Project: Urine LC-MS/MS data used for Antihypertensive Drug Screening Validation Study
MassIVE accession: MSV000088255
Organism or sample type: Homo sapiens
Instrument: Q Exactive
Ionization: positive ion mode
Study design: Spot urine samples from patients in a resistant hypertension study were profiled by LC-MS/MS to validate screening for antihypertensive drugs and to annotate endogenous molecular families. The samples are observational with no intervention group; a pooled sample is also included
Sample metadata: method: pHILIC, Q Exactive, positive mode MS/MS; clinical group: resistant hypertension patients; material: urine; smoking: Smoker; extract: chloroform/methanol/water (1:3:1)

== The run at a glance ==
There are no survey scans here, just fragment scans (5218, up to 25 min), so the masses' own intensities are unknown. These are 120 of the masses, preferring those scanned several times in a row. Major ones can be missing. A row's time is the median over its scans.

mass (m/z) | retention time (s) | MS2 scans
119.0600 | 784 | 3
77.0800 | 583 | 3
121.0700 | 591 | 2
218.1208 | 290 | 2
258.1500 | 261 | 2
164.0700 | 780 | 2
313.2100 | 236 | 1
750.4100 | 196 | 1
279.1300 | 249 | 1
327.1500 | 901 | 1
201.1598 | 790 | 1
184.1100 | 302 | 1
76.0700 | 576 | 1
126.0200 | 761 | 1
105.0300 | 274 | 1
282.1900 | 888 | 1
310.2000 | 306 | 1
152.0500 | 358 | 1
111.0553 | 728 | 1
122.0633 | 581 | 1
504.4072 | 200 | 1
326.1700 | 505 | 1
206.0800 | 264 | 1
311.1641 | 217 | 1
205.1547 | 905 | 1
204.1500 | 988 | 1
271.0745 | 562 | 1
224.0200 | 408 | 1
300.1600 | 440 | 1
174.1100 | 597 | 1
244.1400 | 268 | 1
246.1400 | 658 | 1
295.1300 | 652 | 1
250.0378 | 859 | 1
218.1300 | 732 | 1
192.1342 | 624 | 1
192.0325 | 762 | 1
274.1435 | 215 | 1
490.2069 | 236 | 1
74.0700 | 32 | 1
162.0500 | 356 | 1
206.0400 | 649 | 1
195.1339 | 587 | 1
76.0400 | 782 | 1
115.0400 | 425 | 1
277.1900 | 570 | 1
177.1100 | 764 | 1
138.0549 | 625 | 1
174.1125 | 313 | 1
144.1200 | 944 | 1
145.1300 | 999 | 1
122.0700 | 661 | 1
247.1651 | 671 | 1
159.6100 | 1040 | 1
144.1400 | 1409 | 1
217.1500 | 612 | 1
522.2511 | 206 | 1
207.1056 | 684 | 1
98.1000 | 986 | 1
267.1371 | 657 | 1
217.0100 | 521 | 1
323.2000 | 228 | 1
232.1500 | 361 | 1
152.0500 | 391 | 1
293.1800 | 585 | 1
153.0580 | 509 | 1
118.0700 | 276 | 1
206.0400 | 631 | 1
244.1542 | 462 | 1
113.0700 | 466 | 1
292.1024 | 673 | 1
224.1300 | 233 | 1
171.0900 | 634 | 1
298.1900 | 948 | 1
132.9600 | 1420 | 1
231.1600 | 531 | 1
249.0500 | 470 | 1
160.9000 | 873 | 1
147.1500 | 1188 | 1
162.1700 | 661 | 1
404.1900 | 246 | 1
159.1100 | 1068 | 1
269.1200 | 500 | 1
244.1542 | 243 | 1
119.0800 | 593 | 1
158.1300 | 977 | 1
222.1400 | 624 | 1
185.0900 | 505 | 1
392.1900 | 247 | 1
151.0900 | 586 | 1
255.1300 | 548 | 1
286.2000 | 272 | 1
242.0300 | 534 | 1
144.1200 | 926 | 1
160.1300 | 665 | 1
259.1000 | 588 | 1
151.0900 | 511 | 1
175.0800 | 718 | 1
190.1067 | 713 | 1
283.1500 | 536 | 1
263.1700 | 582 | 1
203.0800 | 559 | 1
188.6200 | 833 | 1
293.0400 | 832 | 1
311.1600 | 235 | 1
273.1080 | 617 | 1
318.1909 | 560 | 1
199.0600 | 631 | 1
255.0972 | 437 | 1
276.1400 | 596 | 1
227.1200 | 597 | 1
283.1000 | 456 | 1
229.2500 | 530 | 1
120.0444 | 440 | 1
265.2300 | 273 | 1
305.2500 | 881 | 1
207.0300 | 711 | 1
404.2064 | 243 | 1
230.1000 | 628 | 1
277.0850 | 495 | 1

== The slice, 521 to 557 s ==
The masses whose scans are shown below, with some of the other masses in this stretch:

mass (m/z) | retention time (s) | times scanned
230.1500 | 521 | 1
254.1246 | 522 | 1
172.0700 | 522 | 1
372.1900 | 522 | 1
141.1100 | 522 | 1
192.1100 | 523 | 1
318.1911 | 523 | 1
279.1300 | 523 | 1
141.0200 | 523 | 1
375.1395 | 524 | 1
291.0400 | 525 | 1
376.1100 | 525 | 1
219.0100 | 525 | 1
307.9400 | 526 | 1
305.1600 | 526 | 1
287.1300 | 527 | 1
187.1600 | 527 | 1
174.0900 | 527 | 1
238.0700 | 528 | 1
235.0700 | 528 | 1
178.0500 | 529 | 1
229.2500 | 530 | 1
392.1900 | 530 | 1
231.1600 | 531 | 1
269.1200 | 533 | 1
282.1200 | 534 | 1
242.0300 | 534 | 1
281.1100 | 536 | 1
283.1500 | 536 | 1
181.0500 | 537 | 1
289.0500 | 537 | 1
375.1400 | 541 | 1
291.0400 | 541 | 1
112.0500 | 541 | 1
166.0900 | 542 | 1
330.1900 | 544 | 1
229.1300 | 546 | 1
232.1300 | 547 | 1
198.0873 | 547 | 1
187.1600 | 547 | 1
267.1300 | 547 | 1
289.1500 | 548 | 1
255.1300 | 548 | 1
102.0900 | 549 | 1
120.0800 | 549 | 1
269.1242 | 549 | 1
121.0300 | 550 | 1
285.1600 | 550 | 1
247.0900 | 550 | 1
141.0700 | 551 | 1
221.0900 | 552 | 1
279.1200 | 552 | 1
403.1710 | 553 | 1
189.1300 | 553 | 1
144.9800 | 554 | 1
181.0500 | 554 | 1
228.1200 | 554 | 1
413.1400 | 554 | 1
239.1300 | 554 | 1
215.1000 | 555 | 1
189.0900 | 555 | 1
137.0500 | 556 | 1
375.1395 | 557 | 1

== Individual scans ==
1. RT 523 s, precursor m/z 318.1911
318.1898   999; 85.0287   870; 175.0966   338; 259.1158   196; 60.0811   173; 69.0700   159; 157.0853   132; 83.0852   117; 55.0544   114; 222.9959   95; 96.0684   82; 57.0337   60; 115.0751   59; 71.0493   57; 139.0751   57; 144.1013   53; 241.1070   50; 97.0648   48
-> Level 3: CAR 8:1;O2 | C15H27NO6 | [M+H]+.
Peaks:
55.0544 = C4H7+
57.0337 = C3H5O+
60.0811 = C3H10N+
69.0700 = C5H9+
71.0493 = C4H7O+
83.0852 = C6H11+
85.0287 = C4H5O2+
97.0648 = C6H9O+
115.0751 = C6H11O2+
139.0751 = C8H11O2+
144.1013 = C7H14NO2+
157.0853 = C8H13O3+
175.0966 = C8H15O4+
241.1070 = C12H17O5+
318.1898 = C15H28NO6+ precursor

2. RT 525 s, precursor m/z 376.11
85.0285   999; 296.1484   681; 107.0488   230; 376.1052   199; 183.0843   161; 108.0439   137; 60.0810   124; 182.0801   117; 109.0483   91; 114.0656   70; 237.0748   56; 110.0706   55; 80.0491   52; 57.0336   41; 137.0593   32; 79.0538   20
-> Low-mass fragments fit 107.0488 C7H7O+, 85.0285 C4H5O2+, 80.0491 C5H6N+, 60.0810 C3H10N+. Commonly read as 85.0285 (the acylcarnitine marker), though other structures fit.

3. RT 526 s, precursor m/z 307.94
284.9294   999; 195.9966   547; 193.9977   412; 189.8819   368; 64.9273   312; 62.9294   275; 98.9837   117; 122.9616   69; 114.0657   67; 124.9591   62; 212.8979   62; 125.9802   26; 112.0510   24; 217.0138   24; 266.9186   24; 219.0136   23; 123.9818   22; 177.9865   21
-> Likely inorganic or metal-containing ion.

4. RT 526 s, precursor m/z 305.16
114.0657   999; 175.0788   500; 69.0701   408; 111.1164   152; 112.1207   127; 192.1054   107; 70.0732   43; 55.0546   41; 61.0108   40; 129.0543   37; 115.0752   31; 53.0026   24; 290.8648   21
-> Low-mass fragments fit 114.0657 C4H8N3O+, 111.1164 C8H15+, 69.0701 C5H9+.

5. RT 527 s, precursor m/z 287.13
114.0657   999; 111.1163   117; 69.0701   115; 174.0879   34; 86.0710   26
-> Low-mass fragments fit 114.0657 C4H8N3O+, 111.1163 C8H15+, 69.0701 C5H9+.

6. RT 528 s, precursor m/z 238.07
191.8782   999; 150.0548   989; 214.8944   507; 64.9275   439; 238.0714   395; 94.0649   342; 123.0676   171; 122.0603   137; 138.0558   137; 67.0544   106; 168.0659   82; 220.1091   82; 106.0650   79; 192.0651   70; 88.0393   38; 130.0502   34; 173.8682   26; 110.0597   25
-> Low-mass fragments fit 168.0659 C8H10NO3+, 122.0603 C7H8NO+, 106.0650 C7H8N+, 94.0649 C6H8N+, 67.0544 C5H7+.

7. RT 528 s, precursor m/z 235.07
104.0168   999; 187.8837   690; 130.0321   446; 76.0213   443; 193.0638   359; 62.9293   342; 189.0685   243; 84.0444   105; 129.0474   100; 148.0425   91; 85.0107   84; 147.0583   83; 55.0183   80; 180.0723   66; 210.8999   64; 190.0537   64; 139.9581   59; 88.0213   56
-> Low-mass fragments fit 84.0444 C4H6NO+, 55.0183 C3H3O+.

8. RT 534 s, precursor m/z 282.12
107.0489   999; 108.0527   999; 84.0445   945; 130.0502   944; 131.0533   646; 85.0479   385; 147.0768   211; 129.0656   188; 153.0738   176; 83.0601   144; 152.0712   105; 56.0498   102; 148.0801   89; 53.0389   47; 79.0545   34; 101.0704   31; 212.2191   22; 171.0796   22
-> Low-mass fragments fit 147.0768 C5H11N2O3+, 130.0502 C5H8NO3+, 129.0656 C5H9N2O2+, 107.0489 C7H7O+, 84.0445 C4H6NO+, 83.0601 C4H7N2+, 56.0498 C3H6N+. Commonly read as 84.0445 (glutamate or glutamine fragment), though other structures fit.

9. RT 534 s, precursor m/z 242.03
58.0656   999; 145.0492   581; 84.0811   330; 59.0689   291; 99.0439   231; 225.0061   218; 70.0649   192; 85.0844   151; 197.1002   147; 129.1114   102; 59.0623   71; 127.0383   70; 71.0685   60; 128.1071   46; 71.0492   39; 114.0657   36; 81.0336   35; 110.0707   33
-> Low-mass fragments fit 99.0439 C5H7O2+.

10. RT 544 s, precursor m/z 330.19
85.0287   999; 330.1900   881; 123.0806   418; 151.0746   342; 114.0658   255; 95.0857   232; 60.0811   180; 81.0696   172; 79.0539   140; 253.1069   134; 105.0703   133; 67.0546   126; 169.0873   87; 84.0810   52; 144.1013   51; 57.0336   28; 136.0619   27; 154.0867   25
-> acylcarnitine; CAR 9:2;O2; C16H27NO6; [M+H]+. The places of the oxygens and of any double bond are not determined.
Peaks:
60.0811 = C3H10N+
67.0546 = C5H7+
79.0539 = C6H7+
81.0696 = C6H9+
84.0810 = C5H10N+
85.0287 = C4H5O2+
95.0857 = C7H11+
105.0703 = C8H9+
123.0806 = C8H11O+
144.1013 = C7H14NO2+
151.0746 = C9H11O2+
253.1069 = C13H17O5+
330.1900 = C16H28NO6+ precursor

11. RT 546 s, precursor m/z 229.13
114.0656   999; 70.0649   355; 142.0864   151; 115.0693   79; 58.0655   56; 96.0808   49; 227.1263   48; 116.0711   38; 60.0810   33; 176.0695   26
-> Low-mass fragments fit 142.0864 C7H12NO2+, 70.0649 C4H8N+, 58.0655 C3H8N+. Commonly read as 70.0649 (proline immonium), though other structures fit.

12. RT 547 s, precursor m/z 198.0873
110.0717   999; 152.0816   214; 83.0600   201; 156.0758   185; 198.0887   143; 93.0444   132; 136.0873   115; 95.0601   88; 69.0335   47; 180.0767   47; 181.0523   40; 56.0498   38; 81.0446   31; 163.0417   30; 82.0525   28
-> Level 2: N-Acetylhistidine | C8H11N3O3 | [M+H]+ | CC(=O)NC(Cc1cnc[nH]1)C(=O)O A positional isomer or stereoisomer could give the same spectrum.
Peaks:
56.0498 = C3H6N+
81.0446 = C4H5N2+
83.0600 = C4H7N2+
93.0444 = C5H5N2+
95.0601 = C5H7N2+
110.0717 = C5H8N3+ histidine immonium
152.0816 = C7H10N3O+ (loss of CH2O2)
156.0758 = C6H10N3O2+ (loss of C2H2O)
180.0767 = C8H10N3O2+ (loss of H2O)
198.0887 = C8H12N3O3+ precursor

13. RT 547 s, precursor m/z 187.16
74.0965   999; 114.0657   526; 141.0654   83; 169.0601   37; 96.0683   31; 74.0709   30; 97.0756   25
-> Unknown.

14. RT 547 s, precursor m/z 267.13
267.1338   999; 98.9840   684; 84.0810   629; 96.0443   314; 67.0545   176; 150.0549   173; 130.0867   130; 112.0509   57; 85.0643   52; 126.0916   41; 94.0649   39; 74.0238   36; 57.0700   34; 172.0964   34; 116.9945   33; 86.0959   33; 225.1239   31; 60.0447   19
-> Low-mass fragments fit 130.0867 C6H12NO2+, 126.0916 C7H12NO+, 96.0443 C5H6NO+, 94.0649 C6H8N+, 84.0810 C5H10N+, 74.0238 C2H4NO2+, 67.0545 C5H7+. Commonly read as 84.0810 (lysine or pipecolate immonium), though other structures fit.

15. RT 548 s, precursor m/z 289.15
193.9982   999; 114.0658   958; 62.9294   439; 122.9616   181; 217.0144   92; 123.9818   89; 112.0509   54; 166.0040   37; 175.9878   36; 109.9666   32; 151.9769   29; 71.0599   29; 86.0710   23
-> Low-mass fragments fit 114.0658 C4H8N3O+, 112.0509 C4H6N3O+.

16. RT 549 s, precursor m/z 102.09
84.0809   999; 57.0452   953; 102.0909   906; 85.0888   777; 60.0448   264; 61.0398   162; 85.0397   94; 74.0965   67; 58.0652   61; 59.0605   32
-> Low-mass fragments fit 84.0809 C5H10N+, 74.0965 C4H12N+, 60.0448 C2H6NO+, 58.0652 C3H8N+, 57.0452 C2H5N2+. Commonly read as 84.0809 (lysine or pipecolate immonium), though other structures fit.

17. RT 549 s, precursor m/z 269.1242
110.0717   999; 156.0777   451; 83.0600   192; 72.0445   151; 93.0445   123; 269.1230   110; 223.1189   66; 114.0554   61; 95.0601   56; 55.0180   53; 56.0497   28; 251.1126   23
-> N-Acetyl-L-carnosine, C11H16N4O4, [M+H]+, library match (level 2). SMILES CC(=O)NCCC(=O)NC(Cc1cnc[nH]1)C(=O)O.
Peaks:
55.0180 = C3H3O+
56.0497 = C3H6N+
72.0445 = C3H6NO+
83.0600 = C4H7N2+
93.0445 = C5H5N2+
95.0601 = C5H7N2+
110.0717 = C5H8N3+ histidine immonium
114.0554 = C5H8NO2+
156.0777 = C6H10N3O2+
223.1189 = C10H15N4O2+ (loss of CH2O2)
269.1230 = C11H17N4O4+ precursor

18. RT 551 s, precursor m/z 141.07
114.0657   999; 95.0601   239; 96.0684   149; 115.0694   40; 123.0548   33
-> No annotation.

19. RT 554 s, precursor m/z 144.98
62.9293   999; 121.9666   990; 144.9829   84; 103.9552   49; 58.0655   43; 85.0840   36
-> Likely inorganic or metal-containing ion.

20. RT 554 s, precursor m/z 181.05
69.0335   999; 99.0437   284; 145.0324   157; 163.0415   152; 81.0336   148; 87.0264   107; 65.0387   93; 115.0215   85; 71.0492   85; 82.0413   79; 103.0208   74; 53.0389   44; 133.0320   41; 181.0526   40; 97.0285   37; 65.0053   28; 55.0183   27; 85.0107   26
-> Low-mass fragments fit 99.0437 C5H7O2+, 81.0336 C5H5O+, 71.0492 C4H7O+, 69.0335 C4H5O+, 65.0387 C5H5+.

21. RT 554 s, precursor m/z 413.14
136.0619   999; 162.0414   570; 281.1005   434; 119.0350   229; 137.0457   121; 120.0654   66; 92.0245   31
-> [M+H]+ of C15H20N6O8. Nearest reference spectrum N6-Threonylcarbamoyladenosine, CC(O)C(NC(=O)Nc1ncnc2c1ncn2C1OC(CO)C(O)C1O)C(=O)O; the fit is partial, so an isomer is as likely.
Peaks:
119.0350 = C5H3N4+
120.0654 = C4H10NO3+
136.0619 = C5H6N5+
162.0414 = C6H4N5O+
281.1005 = C12H15N3O5+•

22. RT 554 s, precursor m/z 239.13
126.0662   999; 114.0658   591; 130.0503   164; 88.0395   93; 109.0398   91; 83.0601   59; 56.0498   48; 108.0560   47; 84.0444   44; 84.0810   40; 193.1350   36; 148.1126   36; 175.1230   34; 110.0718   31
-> Low-mass fragments fit 83.0601 C4H7N2+.

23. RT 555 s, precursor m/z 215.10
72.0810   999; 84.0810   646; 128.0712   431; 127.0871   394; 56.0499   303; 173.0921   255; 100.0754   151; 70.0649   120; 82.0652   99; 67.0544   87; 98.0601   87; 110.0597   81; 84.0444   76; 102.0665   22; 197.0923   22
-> Low-mass fragments fit 173.0921 C7H13N2O3+, 100.0754 C5H10NO+, 84.0810 C5H10N+, 72.0810 C4H10N+, 70.0649 C4H8N+, 56.0499 C3H6N+. Commonly read as 84.0810 (lysine or pipecolate immonium), though other structures fit.

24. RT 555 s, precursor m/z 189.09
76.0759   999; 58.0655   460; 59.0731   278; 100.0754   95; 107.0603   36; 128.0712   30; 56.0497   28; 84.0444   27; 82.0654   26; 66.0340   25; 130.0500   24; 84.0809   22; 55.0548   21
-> Low-mass fragments fit 58.0655 C3H8N+.

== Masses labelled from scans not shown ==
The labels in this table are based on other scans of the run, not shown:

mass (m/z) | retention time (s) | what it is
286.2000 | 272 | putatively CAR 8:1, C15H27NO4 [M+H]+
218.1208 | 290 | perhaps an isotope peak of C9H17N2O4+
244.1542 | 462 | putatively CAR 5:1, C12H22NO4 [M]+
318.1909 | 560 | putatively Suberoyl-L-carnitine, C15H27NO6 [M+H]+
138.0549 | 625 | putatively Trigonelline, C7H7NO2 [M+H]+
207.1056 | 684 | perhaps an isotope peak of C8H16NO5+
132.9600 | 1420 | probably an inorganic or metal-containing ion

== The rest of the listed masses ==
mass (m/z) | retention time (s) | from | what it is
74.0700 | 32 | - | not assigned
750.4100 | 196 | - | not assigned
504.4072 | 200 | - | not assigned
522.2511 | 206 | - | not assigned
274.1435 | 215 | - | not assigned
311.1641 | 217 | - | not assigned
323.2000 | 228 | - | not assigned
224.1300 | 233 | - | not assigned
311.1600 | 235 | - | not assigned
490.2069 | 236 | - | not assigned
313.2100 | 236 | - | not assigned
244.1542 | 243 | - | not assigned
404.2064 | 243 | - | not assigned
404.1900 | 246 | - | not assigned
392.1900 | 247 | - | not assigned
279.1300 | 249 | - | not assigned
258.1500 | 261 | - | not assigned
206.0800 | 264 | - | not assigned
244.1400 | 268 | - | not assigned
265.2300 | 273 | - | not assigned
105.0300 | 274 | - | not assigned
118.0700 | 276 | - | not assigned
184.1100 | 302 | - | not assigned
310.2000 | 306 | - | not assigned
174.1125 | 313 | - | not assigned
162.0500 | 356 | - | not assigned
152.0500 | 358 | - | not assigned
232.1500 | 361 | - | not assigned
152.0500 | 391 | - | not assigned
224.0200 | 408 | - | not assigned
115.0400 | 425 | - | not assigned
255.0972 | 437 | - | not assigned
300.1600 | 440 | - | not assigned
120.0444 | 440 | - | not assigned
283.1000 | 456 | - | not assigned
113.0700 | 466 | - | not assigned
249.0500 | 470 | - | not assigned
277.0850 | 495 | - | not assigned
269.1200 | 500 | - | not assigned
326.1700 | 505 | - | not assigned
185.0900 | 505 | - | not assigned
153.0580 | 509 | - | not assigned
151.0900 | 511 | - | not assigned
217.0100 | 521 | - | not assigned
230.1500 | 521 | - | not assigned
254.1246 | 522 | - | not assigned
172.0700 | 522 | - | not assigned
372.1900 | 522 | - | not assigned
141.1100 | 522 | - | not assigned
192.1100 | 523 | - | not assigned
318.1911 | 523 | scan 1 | CAR 8:1;O2, C15H27NO6 [M+H]+
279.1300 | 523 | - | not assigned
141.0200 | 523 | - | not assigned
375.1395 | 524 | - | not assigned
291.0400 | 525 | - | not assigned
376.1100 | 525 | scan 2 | not assigned
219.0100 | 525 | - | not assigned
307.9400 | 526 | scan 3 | probably an inorganic or metal-containing ion
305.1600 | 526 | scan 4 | not assigned
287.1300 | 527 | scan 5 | not assigned
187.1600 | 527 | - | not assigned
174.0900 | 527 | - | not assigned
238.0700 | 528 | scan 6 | not assigned
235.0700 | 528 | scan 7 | not assigned
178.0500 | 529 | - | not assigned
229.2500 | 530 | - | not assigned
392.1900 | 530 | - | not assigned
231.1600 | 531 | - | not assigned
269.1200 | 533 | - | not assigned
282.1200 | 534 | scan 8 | not assigned
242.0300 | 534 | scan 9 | not assigned
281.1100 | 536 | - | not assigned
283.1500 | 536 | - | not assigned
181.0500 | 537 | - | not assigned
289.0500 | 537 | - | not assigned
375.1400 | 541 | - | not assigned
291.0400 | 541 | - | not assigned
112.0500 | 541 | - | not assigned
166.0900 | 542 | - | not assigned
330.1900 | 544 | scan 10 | CAR 9:2;O2, C16H27NO6 [M+H]+
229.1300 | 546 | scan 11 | not assigned
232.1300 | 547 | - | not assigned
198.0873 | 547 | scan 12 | putatively N-Acetylhistidine, C8H11N3O3 [M+H]+
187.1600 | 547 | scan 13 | not assigned
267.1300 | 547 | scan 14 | not assigned
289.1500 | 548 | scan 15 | not assigned
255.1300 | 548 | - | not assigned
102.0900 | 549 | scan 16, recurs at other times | not assigned (perhaps background, or a peak's tail)
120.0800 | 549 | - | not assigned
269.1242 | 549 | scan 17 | putatively N-Acetyl-L-carnosine, C11H16N4O4 [M+H]+
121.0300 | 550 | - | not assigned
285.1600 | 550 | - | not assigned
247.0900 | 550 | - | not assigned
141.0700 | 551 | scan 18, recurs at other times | not assigned (perhaps background, or a peak's tail)
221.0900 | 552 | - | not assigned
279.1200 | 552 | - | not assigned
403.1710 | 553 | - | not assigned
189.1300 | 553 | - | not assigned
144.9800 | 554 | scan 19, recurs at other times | probably an inorganic or metal-containing ion (perhaps background, or a peak's tail)
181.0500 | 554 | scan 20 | not assigned
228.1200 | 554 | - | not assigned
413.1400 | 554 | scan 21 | tentatively N6-Threonylcarbamoyladenosine or an isomer, C15H20N6O8 [M+H]+
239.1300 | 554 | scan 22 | not assigned
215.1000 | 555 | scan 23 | not assigned
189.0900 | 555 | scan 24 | not assigned
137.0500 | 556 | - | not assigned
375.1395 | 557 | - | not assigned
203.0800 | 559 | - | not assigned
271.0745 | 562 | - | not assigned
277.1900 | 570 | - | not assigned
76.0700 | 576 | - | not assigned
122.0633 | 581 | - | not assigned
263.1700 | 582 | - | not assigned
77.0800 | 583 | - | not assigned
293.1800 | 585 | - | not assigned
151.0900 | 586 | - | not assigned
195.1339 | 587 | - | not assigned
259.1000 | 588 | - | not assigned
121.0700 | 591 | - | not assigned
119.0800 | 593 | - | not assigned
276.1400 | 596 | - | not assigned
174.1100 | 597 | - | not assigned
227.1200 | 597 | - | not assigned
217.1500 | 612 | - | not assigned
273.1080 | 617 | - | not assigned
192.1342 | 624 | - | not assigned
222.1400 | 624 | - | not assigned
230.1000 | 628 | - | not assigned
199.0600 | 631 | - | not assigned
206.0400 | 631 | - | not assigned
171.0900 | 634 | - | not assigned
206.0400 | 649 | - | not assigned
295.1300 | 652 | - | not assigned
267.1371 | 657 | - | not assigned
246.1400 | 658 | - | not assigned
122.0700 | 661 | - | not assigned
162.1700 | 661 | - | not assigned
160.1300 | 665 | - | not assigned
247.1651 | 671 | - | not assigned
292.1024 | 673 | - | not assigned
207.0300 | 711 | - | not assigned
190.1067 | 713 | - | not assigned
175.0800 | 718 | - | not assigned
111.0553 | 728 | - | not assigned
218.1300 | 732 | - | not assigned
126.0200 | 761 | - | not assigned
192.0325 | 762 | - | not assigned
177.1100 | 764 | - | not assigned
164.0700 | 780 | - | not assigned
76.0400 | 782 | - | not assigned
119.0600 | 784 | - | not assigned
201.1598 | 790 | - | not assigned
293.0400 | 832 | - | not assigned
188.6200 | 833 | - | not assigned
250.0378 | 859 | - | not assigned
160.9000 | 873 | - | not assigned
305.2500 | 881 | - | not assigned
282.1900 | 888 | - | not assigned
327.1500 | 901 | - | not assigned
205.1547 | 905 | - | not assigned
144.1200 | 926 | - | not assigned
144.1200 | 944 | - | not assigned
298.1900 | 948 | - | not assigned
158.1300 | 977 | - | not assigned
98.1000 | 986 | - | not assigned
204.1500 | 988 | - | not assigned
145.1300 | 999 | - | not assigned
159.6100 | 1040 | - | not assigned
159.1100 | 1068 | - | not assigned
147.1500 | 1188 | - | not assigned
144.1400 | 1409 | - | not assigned